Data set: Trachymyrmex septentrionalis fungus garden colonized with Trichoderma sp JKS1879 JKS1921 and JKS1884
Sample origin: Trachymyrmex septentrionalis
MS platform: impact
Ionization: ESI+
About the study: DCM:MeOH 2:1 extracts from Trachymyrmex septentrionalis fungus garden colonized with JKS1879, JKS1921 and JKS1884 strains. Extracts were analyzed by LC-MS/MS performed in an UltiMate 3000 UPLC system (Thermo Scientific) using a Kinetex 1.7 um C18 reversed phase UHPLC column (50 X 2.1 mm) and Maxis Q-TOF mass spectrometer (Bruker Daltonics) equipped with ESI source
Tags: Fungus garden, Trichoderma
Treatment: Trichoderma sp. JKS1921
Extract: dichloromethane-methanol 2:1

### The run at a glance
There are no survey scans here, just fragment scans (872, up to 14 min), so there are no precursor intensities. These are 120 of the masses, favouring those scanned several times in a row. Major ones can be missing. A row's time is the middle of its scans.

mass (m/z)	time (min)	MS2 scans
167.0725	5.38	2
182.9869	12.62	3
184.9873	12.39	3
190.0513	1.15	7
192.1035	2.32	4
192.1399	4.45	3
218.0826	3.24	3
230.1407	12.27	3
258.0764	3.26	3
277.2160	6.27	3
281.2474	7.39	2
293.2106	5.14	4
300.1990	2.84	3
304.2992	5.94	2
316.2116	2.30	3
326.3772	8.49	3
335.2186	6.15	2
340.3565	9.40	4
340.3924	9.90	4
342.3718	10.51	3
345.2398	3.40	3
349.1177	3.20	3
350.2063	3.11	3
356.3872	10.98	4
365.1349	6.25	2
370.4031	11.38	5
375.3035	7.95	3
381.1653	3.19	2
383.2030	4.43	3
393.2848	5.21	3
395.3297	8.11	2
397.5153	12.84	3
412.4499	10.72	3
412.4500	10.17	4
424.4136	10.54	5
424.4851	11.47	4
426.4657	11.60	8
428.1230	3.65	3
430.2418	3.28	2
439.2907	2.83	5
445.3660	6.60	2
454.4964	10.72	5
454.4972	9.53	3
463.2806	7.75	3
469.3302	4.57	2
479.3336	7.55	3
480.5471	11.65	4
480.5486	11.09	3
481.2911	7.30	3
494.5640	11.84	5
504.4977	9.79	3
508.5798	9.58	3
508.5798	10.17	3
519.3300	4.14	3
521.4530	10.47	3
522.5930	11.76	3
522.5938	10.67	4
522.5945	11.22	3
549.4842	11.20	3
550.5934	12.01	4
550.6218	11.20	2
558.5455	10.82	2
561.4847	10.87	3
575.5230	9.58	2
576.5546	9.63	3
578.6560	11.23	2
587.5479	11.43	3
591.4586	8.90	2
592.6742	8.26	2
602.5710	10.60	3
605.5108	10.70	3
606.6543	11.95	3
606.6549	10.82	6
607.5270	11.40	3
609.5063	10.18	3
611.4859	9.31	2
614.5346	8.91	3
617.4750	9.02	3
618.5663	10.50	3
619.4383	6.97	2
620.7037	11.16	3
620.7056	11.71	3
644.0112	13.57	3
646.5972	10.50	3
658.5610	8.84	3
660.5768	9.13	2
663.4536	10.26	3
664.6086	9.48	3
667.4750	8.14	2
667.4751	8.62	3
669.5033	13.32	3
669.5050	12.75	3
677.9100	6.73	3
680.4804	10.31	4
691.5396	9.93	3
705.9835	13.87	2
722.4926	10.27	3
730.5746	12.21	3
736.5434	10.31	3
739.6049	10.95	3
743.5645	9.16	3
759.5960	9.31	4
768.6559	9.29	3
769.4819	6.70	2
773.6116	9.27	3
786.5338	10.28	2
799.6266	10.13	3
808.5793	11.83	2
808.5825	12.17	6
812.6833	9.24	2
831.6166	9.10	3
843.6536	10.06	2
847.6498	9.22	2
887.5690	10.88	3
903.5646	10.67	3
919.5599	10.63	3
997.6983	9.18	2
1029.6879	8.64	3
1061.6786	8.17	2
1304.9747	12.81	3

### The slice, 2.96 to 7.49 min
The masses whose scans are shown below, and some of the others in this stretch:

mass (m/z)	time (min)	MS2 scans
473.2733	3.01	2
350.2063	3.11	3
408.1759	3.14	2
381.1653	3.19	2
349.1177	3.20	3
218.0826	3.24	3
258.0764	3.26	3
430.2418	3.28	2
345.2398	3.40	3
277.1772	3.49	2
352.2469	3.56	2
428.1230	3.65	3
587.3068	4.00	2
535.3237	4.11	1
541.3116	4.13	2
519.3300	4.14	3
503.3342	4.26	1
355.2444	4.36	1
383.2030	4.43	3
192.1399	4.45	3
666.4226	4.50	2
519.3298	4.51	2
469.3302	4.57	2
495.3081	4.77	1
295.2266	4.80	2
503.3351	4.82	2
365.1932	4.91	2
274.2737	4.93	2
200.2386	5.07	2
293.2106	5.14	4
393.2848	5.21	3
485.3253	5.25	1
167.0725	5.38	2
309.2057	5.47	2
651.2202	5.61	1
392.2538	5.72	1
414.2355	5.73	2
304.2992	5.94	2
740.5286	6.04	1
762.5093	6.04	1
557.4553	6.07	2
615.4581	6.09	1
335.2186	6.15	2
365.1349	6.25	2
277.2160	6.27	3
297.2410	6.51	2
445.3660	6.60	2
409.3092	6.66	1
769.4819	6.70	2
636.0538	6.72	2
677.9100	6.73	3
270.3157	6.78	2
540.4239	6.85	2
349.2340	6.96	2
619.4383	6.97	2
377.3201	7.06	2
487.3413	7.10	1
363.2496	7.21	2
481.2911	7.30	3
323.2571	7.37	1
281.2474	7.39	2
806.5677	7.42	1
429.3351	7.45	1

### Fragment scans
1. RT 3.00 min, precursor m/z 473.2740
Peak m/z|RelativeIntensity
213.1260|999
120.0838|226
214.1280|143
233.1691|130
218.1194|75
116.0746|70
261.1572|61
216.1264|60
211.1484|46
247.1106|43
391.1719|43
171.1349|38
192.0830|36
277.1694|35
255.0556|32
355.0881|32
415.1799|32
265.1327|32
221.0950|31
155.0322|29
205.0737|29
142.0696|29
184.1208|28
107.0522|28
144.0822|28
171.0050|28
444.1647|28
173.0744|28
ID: Ion C25H37N4O5+, likely [M+H]+ of C25H36N4O5; structure open.
Ranked candidates for C25H36N4O5 [M+H]+:
- Ile-Phe-Pro-Pro, CCC(C)C(N)C(=O)NC(Cc1ccccc1)C(=O)N1CCCC1C(=O)N1CCCC1C(=O)O 0.11
- CCC(C)C(NC(=O)C(N)Cc1ccccc1)C(=O)N1CCCC1C(=O)N1CCCC1C(=O)O (in silico) 0.11
- CC(C)CC(NC(=O)C(N)Cc1ccccc1)C(=O)N1CCCC1C(=O)N1CCCC1C(=O)O (in silico) 0.09
- something else 0.69

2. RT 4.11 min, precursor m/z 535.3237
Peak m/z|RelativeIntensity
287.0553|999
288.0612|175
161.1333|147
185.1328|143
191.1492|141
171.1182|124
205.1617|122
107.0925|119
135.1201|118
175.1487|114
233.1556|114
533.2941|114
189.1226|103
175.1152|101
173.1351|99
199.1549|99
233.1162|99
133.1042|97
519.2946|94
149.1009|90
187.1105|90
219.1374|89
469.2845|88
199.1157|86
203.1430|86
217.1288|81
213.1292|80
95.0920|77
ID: Small ions: 171.1182 C13H15+, 161.1333 C12H17+.

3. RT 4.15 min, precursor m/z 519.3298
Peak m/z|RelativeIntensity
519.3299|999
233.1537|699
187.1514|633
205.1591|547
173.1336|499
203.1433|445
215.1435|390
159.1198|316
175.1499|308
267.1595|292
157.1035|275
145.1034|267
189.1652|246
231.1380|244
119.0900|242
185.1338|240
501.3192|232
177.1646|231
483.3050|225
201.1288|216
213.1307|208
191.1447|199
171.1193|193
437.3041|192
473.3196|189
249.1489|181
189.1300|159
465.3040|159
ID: Fragment formulas: 233.1537 C15H21O2+, 205.1591 C14H21O+, 173.1336 C13H17+. Ion C30H47O7+, likely [M+H]+ of C30H46O7; structure open.

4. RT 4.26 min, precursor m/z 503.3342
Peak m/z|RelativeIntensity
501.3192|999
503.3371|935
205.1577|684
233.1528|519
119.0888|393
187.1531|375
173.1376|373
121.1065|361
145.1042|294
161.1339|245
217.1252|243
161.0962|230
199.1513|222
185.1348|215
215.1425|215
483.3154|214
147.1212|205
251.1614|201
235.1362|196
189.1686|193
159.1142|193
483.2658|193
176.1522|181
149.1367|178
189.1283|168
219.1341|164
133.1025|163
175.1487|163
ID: Small ions: 161.1339 C12H17+, 133.1025 C10H13+.

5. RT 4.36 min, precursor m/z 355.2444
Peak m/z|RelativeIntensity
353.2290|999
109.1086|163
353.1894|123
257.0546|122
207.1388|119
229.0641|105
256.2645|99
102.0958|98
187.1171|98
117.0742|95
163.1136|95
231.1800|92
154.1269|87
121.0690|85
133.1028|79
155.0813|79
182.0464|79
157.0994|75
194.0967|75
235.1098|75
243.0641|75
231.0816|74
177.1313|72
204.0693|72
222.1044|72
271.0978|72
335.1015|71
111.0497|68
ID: Small ions: 163.1136 C11H15O+, 133.1028 C10H13+.

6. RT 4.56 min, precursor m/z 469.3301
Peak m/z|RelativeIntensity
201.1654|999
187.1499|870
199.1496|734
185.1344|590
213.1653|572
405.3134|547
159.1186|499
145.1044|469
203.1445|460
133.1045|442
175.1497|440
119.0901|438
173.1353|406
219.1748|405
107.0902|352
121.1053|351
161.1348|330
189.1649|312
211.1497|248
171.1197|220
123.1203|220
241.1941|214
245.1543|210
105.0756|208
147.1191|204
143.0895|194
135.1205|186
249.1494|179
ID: Ion formula C30H45O4+; adduct and structure open.

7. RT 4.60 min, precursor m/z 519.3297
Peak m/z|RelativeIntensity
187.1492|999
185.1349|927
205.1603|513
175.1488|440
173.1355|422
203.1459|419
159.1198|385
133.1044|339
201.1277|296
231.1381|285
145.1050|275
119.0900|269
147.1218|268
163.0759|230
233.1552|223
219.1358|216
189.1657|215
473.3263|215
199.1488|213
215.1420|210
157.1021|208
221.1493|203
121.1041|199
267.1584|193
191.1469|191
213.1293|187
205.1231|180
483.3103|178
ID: Assigned product ions: 187.1492 C14H19+, 185.1349 C14H17+. Ion formula C30H47O7+; adduct and structure open.

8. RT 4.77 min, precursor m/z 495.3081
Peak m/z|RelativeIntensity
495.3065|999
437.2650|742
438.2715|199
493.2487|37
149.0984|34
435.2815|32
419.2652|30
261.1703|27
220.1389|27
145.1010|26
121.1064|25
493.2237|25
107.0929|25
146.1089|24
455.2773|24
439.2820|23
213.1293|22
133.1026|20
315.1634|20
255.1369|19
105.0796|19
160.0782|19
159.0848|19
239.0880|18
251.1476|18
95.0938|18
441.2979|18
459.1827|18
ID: Ion formula probably C29H44NaO5+. Another ion of the same compound would help confirm this.

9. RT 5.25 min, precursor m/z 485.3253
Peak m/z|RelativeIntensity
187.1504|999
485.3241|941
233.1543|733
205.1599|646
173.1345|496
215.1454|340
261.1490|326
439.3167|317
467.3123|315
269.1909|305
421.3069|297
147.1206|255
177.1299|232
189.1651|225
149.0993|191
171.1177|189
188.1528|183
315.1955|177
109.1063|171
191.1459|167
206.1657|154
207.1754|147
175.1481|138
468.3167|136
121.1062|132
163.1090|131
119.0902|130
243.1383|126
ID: Small ions: 173.1345 C13H17+, 171.1177 C13H15+.

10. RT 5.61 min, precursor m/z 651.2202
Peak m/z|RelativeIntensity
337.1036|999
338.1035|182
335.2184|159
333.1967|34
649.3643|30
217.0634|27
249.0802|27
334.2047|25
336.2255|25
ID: Ion formula C36H36NaO10+; adduct and structure open.

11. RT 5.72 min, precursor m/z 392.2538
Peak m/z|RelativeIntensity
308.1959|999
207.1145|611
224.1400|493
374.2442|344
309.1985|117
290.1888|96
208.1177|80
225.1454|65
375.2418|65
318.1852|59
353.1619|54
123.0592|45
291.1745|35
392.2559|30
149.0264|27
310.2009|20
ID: Assigned product ions: 374.2442 C21H32N3O3+, 290.1888 C16H24N3O2+, 224.1400 C11H18N3O2+, 207.1145 C11H15N2O2+. Ion C21H34N3O4+, likely [M+H]+ of C21H33N3O4; structure open.
Ranked candidates for C21H33N3O4 [M+H]+:
- CC(C)(C)C(=O)Nc1cc(NC(=O)C(C)(C)C)c(O)c(NC(=O)C(C)(C)C)c1 (in silico) 0.04
- CC(C)CC(=O)Nc1cc(NC(=O)CC(C)C)c(O)c(NC(=O)CC(C)C)c1 (in silico) 0.04
- CCCCC(=O)Nc1cc(NC(=O)CCCC)c(O)c(NC(=O)CCCC)c1 (in silico) 0.03
- something else 0.89

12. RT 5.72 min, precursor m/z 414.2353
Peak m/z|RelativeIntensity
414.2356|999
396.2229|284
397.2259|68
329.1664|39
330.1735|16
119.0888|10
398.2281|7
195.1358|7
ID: Comes out with scan 11, and together they fit one molecule, C21H33N3O4, as [M+H]+ there and [M+Na]+ here. So this ion is probably C21H33N3NaO4+.

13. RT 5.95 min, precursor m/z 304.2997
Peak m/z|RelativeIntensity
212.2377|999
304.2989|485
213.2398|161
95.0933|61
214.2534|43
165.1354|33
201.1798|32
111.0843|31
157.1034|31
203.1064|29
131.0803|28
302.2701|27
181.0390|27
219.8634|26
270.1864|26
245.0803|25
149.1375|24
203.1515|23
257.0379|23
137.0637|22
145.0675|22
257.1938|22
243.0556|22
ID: Assigned product ions: 214.2534 C14H32N+, 212.2377 C14H30N+. Ion formula C21H38N+; adduct and structure open. Likely class: Benzene and substituted derivatives.

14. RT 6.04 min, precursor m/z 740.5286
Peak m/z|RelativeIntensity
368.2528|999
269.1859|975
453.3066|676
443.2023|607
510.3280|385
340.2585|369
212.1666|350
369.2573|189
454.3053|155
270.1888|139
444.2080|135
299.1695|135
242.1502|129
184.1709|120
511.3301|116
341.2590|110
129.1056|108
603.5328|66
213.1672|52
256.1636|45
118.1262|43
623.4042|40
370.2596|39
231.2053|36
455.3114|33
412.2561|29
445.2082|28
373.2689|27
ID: Tentatively Hypocrin NPDG A, CCCCCCCC(=O)NC(C)(C)C(=O)NCC(=O)NC(C(=O)NC(C)(C)C(=O)NCC(=O)NC(C(=O)NC(CO)CC(C)C)C(C)CC)C(C)C or a related isomer (C37H69N7O8, [M+H]+).
Ranked candidates for C37H69N7O8 [M+H]+:
- Hypocrin NPDG A, CCCCCCCC(=O)NC(C)(C)C(=O)NCC(=O)NC(C(=O)NC(C)(C)C(=O)NCC(=O)NC(C(=O)NC(CO)CC(C)C)C(C)CC)C(C)C 0.33
- something else 0.67

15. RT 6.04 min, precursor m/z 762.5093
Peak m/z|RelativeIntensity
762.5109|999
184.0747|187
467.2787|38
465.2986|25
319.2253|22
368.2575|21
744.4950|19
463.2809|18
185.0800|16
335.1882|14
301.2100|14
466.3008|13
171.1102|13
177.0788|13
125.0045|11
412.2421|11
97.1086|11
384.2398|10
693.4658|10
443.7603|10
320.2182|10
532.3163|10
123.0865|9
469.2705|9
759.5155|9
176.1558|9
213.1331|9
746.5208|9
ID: Appears at about the same time as scan 14, and together they fit one molecule, C37H69N7O8, as [M+H]+ there and [M+Na]+ here. Without that clue: Precursor ion composition C43H73NO8P+; no structure assigned.

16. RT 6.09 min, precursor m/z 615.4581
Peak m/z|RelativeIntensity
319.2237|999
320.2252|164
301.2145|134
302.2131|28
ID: Ion formula C36H64NaO6+; adduct and structure open.

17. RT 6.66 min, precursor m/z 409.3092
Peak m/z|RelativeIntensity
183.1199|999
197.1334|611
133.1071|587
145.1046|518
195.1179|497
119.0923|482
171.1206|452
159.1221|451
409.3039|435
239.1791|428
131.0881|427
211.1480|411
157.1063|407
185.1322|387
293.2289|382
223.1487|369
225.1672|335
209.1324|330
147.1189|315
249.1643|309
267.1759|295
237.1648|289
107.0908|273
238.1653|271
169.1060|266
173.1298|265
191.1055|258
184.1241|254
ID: Ion formula probably C28H41O2+. Some main peaks are unassigned, so the spectrum may be mixed.

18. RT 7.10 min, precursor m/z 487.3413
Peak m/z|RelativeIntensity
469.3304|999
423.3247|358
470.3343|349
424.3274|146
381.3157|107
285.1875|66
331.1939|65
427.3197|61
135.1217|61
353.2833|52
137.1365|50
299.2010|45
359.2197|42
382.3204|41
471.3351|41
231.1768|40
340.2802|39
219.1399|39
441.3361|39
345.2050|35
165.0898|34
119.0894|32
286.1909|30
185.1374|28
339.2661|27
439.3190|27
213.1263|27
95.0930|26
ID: Ion C30H47O5+, likely [M+H]+ of C30H46O5; structure open.

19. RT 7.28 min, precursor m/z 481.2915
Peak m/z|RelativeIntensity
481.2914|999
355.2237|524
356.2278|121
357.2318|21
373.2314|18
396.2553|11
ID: Ion C28H42NaO5+, likely [M+Na]+ of C28H42O5; structure open. This scan alone may not settle the call.
Ranked candidates for C28H42O5 [M+Na]+:
- Chaxine B, CC(C)C(C)C=CC(C)C1CCC2C(=CC(=O)OC3(C)CCC(O)CC3=O)C(=O)CCC21C 0.29
- something else 0.71

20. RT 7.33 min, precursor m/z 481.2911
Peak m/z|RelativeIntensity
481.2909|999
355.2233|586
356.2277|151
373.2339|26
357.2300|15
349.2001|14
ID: Ion formula probably C28H42NaO5+. This scan alone may not settle the call.

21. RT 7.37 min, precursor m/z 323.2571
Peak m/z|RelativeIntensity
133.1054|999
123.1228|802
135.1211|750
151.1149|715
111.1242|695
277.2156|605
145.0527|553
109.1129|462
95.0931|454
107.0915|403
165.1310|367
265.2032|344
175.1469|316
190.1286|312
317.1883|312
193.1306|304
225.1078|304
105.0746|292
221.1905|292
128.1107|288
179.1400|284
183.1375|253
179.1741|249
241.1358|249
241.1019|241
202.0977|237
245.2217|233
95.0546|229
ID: Ion formula probably C20H35O3+. Some main peaks are unassigned, so the spectrum may be mixed.

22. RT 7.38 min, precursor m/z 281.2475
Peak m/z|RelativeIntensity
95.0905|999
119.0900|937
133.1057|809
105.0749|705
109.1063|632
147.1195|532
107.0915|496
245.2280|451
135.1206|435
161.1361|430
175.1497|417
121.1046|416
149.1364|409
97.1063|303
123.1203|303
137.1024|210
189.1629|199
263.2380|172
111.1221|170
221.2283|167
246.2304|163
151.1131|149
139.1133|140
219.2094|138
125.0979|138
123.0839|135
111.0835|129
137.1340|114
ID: Ion formula C18H33O2+; adduct and structure open. This scan alone may not settle the call. Some main peaks are unassigned, so the spectrum may be mixed.

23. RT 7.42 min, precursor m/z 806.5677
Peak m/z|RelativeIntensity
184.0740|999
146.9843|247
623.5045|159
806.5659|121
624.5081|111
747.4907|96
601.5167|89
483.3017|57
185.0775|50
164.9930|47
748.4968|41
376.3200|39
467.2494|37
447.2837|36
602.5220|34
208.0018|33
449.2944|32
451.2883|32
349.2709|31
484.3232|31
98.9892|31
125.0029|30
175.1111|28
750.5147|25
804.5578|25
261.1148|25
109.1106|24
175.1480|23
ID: Ion C46H81NO8P+, likely [M+H]+ of C46H80NO8P; structure open.

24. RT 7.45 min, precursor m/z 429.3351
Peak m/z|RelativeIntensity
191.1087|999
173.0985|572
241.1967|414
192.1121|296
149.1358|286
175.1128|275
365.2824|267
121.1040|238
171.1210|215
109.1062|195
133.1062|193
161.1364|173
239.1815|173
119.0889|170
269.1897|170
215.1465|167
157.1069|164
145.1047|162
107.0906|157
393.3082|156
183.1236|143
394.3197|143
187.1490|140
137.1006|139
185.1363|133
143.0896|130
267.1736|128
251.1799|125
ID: Ion formula probably C28H45O3+. Another ion of the same compound would help confirm this. Some main peaks are unassigned, so the spectrum may be mixed.

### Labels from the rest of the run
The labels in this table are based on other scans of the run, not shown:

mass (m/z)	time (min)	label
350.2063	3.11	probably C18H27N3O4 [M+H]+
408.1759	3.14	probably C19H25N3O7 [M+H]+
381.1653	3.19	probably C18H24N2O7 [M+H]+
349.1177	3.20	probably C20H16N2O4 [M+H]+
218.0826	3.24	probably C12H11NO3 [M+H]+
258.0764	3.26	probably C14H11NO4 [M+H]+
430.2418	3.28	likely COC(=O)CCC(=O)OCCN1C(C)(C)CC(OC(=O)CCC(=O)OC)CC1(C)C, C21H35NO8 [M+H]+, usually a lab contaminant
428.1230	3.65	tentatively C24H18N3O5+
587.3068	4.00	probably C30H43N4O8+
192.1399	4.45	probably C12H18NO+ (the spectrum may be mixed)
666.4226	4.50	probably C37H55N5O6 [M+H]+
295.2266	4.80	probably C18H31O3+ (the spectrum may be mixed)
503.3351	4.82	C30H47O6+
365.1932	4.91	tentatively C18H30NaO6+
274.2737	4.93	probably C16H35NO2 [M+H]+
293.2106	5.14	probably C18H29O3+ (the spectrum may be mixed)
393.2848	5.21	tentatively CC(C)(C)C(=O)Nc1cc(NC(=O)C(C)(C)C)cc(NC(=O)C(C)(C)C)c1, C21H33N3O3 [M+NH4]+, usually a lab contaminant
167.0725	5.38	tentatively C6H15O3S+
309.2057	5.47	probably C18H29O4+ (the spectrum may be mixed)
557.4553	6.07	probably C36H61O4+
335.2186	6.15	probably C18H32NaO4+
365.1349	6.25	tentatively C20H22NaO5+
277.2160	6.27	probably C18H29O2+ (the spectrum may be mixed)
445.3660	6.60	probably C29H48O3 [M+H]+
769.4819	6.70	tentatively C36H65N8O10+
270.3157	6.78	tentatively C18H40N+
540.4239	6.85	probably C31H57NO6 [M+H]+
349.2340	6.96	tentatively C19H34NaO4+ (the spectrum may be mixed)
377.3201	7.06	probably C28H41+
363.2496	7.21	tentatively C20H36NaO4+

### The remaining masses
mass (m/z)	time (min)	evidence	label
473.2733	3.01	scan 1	probably C25H36N4O5 [M+H]+
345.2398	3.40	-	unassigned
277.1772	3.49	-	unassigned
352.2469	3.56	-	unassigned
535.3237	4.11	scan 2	unassigned
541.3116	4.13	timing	probably [M+Na]+ of the molecule that gives 519.3300 (C30H46O7)
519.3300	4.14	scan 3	probably C30H46O7 [M+H]+
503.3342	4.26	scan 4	unassigned
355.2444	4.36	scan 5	unassigned
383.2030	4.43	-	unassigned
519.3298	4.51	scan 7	C30H47O7+
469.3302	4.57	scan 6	C30H45O4+
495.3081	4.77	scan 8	tentatively C29H44NaO5+
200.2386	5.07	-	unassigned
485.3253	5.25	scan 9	unassigned
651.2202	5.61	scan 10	C36H36NaO10+
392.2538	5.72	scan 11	probably C21H33N3O4 [M+H]+
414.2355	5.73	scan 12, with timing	probably [M+Na]+ of the molecule that gives 392.2538 (C21H33N3O4)
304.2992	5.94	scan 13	C21H38N+
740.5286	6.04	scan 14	tentatively Hypocrin NPDG A or an isomer, C37H69N7O8 [M+H]+
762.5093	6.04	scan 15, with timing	C43H73NO8P+, though it may just be [M+Na]+ of the molecule that gives 740.5286 (tentatively Hypocrin NPDG A or an isomer)
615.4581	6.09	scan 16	C36H64NaO6+
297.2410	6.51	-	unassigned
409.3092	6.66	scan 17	tentatively C28H41O2+ (the spectrum may be mixed)
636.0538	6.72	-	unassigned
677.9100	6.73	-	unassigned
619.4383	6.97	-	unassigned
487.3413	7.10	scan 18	probably C30H46O5 [M+H]+
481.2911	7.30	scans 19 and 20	probably C28H42O5 [M+Na]+
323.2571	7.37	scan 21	tentatively C20H35O3+ (the spectrum may be mixed)
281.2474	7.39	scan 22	probably C18H33O2+ (the spectrum may be mixed)
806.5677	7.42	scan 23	probably C46H80NO8P [M+H]+
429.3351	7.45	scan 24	tentatively C28H45O3+ (the spectrum may be mixed)

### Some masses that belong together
- At 4.14 min, 2 masses probably come from one molecule, C30H46O7: 519.3300 [M+H]+ and 541.3116 [M+Na]+.
- At 5.72 min, 2 masses probably come from one molecule, C21H33N3O4: 392.2538 [M+H]+ and 414.2355 [M+Na]+.